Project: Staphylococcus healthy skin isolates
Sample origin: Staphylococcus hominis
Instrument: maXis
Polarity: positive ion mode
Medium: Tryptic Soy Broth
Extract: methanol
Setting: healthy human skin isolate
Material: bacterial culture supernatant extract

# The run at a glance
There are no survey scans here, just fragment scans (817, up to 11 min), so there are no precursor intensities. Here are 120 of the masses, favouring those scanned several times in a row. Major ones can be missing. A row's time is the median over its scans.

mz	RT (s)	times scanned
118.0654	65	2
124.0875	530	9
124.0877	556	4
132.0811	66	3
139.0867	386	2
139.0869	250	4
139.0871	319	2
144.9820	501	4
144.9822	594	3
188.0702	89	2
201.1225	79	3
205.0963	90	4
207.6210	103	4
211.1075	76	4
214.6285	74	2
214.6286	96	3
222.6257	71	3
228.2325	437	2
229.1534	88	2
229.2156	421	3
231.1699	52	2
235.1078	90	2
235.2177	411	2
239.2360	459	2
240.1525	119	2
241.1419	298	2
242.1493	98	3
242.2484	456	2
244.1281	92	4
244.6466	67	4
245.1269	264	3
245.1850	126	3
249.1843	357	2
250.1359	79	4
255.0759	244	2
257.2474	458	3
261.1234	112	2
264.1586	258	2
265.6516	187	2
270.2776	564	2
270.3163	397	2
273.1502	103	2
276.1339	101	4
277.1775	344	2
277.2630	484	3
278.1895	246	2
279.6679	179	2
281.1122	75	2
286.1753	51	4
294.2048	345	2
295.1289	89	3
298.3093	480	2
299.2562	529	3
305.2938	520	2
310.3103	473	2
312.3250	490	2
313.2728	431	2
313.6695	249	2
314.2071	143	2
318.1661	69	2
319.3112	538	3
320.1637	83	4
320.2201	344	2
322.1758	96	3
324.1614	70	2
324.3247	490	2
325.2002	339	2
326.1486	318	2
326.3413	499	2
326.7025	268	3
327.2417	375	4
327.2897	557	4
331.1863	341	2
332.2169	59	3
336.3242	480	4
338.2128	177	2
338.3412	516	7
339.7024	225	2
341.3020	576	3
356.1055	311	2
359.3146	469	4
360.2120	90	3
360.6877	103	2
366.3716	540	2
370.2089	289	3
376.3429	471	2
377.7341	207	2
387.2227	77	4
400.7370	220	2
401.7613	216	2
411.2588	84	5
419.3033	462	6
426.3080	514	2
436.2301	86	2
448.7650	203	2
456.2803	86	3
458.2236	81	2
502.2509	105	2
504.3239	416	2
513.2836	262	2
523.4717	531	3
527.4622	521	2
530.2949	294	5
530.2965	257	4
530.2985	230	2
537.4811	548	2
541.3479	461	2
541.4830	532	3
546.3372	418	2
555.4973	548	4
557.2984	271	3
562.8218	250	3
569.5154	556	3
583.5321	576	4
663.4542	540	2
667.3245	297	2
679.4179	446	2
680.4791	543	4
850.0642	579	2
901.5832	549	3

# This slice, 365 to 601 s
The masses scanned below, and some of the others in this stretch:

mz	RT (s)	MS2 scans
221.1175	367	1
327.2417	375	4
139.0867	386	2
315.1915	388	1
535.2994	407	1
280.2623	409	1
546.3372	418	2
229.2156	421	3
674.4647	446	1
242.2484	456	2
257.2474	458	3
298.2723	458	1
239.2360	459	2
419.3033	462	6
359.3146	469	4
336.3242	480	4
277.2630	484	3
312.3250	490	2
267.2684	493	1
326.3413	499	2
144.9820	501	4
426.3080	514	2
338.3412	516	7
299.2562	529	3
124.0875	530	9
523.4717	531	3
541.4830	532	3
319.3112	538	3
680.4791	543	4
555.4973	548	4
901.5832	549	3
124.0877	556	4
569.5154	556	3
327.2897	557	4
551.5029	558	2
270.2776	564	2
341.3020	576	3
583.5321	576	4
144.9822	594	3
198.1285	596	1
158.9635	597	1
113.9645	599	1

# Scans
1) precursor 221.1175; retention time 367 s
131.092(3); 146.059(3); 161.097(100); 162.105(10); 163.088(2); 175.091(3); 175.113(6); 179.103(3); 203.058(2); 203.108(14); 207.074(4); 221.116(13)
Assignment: Ion formula C13H17O3+; adduct and structure open.
Peak assignments:
  m/z 221.116 C13H17O3+ precursor
  m/z 203.108 C13H15O2+ (loss of H2O)
  m/z 175.113 C12H15O+ (loss of CH2O2)
  m/z 161.097 C11H13O+ (loss of C2H4O2)

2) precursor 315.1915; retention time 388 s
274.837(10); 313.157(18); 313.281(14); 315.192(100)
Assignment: Tentative composition C18H28NaO3+. Another ion of the same compound would help confirm this.

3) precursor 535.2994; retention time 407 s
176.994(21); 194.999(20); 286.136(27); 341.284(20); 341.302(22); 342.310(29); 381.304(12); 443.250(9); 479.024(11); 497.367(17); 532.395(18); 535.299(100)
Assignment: Tentatively the lipid LPG 18:0 (C24H49O9P, [M+Na]+).

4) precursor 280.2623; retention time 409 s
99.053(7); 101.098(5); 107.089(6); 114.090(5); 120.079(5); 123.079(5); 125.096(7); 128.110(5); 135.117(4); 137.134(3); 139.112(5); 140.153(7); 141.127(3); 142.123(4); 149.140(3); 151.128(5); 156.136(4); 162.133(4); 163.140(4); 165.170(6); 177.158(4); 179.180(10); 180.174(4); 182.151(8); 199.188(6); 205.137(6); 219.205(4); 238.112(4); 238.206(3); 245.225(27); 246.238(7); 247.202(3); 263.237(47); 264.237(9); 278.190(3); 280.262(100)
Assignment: Ion formula C18H34NO+; adduct and structure open.
Peak assignments:
  m/z 280.262 C18H34NO+ precursor
  m/z 263.237 C18H31O+ (loss of NH3)
  m/z 245.225 C18H29+ (loss of H2O + NH3)
  m/z 180.174 C12H22N+
  m/z 179.180 C13H23+
  m/z 156.136 C9H18NO+
  m/z 142.123 C8H16NO+
  m/z 141.127 C9H17O+
  m/z 139.112 C9H15O+
  m/z 137.134 C10H17+
  m/z 135.117 C10H15+
  m/z 125.096 C8H13O+
  m/z 123.079 C8H11O+
  m/z 120.079 C8H10N+
  m/z 114.090 C6H12NO+

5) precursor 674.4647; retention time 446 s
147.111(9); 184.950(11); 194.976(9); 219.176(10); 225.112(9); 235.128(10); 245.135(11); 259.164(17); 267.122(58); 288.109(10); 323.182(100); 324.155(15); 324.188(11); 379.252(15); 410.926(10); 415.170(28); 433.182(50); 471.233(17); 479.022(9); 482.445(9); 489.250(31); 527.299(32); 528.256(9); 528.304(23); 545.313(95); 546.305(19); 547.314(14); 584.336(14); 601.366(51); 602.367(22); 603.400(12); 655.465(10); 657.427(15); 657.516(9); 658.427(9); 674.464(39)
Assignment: Ion formula C39H64NO8+; adduct and structure open. Likely class: Benzene and substituted derivatives.
Peak assignments:
  m/z 674.464 C39H64NO8+ precursor
  m/z 658.427 C38H60NO8+ (loss of CH4)
  m/z 657.427 C39H61O8+ (loss of NH3)
  m/z 603.400 C39H55O5+
  m/z 601.366 C35H53O8+ (loss of C4H11N)
  m/z 546.305 C30H44NO8+
  m/z 545.313 C31H45O8+
  m/z 489.250 C27H37O8+
  m/z 433.182 C23H29O8+
  m/z 288.109 C12H18NO7+
  m/z 267.122 C14H19O5+
  m/z 245.135 C19H17+
  m/z 225.112 C12H17O4+
  m/z 219.176 C15H23O+

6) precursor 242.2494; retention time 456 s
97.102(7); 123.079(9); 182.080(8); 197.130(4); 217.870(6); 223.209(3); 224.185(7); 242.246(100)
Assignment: Ion formula C15H32NO+; adduct and structure open. This scan alone may not settle the call.

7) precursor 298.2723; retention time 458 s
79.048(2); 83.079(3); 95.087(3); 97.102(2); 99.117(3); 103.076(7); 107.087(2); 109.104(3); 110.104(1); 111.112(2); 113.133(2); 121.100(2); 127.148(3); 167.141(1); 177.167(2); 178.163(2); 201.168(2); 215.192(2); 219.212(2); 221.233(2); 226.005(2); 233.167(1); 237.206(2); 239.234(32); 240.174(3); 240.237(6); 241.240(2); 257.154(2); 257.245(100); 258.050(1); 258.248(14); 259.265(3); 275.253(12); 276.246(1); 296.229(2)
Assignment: Ion formula C18H36NO2+; adduct and structure open.
Peak assignments:
  m/z 257.245 C16H33O2+ (loss of C2H3N)
  m/z 239.234 C16H31O+ (loss of C2H5NO)
  m/z 103.076 C5H11O2+

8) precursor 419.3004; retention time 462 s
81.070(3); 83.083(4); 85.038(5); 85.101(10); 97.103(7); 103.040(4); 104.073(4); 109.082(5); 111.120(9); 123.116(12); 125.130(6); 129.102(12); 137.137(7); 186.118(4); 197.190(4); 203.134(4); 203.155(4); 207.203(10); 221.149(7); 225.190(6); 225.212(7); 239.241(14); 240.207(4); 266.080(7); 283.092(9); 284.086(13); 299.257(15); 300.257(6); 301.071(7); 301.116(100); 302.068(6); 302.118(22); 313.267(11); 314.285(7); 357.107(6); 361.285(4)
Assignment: Precursor loses C6H12O6 to 239.241. Low-mass fragments fit 85.101 C6H13+, 85.038 C3H5N2O+.

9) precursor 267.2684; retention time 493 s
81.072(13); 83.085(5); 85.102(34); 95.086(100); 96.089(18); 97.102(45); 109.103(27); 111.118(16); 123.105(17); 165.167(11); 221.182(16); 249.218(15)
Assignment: Ion formula C18H35O+; adduct and structure open.
Structure candidates for C18H36O2 [M+H-H2O]+, most likely first:
  stearic acid, CCCCCCCCCCCCCCCCCC(=O)O, p=0.10
  something else, p=0.90
Peak assignments:
  m/z 111.118 C8H15+
  m/z 97.102 C7H13+
  m/z 95.086 C7H11+
  m/z 85.102 C6H13+
  m/z 83.085 C6H11+

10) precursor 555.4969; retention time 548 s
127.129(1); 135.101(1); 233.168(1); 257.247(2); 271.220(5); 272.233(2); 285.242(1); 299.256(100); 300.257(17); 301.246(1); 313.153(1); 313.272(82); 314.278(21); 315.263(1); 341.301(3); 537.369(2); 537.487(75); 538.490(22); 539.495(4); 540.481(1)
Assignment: Ion C34H67O5+, likely [M+H]+ of C34H66O5; structure open. Likely class: Glycerolipids.
Peak assignments:
  m/z 537.487 C34H65O4+ (loss of H2O)
  m/z 313.272 C19H37O3+
  m/z 299.256 C18H35O3+

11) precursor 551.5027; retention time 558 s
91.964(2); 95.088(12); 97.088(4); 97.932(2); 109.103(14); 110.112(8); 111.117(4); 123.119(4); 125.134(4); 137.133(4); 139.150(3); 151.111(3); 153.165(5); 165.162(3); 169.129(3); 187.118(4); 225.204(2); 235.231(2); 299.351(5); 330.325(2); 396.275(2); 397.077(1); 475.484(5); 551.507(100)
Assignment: Tentative composition C35H67O4+. Another ion of the same compound would help confirm this.

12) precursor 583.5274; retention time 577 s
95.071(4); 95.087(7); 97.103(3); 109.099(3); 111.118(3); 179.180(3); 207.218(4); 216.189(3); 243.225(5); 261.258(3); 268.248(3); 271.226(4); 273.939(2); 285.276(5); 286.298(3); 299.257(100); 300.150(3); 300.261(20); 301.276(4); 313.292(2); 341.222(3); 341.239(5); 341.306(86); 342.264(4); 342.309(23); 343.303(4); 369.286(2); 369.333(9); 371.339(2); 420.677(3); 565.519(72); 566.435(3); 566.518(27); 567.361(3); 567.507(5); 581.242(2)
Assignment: Tentative composition C36H71O5+.
Peak assignments:
  m/z 565.519 C36H69O4+ (loss of H2O)
  m/z 369.333 C23H45O3+
  m/z 341.306 C21H41O3+
  m/z 301.276 C18H37O3+
  m/z 299.257 C18H35O3+
  m/z 285.276 C18H37O2+
  m/z 271.226 C16H31O3+
  m/z 95.087 C7H11+

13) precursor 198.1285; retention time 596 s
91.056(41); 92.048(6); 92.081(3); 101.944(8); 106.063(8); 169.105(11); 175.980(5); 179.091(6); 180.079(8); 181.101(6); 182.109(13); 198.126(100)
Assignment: Ion formula C14H16N+; adduct and structure open. Likely class: Benzene and substituted derivatives.
Peak assignments:
  m/z 198.126 C14H16N+ precursor
  m/z 181.101 C14H13+ (loss of NH3)
  m/z 92.048 C6H6N+
  m/z 91.056 C7H7+

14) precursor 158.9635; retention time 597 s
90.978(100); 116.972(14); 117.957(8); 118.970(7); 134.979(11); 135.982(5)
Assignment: Reads as salt cluster ion. This scan alone may not settle the call.

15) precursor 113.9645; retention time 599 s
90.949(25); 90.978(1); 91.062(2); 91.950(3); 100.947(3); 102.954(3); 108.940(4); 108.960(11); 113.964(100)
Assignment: Reads as inorganic or metal-containing ion.

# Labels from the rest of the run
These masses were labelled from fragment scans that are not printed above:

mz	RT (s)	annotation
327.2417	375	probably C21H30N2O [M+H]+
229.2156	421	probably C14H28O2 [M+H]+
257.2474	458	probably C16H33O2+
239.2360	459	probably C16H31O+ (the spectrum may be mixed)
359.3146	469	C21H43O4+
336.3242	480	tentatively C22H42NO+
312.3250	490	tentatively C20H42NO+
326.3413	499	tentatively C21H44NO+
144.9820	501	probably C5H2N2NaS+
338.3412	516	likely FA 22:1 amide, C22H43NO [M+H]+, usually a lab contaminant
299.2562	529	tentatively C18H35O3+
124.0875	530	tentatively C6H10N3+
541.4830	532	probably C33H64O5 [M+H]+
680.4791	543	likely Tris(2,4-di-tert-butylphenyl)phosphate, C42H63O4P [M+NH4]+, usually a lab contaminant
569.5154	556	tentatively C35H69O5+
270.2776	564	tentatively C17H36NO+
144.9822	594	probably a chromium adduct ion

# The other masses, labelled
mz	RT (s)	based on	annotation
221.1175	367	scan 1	C13H17O3+
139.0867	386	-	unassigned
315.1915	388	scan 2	tentatively C18H28NaO3+
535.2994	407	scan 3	tentatively LPG 18:0, C24H49O9P [M+Na]+
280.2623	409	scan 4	C18H34NO+
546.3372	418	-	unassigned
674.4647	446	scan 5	C39H64NO8+
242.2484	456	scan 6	probably C15H32NO+
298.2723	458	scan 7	C18H36NO2+
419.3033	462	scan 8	unassigned
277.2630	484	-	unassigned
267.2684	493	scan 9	C18H35O+
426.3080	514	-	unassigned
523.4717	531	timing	probably [M+H-H2O]+ of the molecule that gives 541.4830 (C33H64O5)
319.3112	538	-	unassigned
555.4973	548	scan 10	probably C34H66O5 [M+H]+
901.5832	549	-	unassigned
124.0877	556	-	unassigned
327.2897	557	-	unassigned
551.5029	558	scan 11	tentatively C35H67O4+
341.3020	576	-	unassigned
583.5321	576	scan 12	tentatively C36H71O5+
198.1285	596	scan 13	C14H16N+
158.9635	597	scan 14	probably a salt cluster ion
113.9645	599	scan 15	probably an inorganic or metal-containing ion

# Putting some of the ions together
- At 532 s, 2 masses probably come from one molecule, C33H64O5: 541.4830 [M+H]+ and 523.4717 [M+H-H2O]+.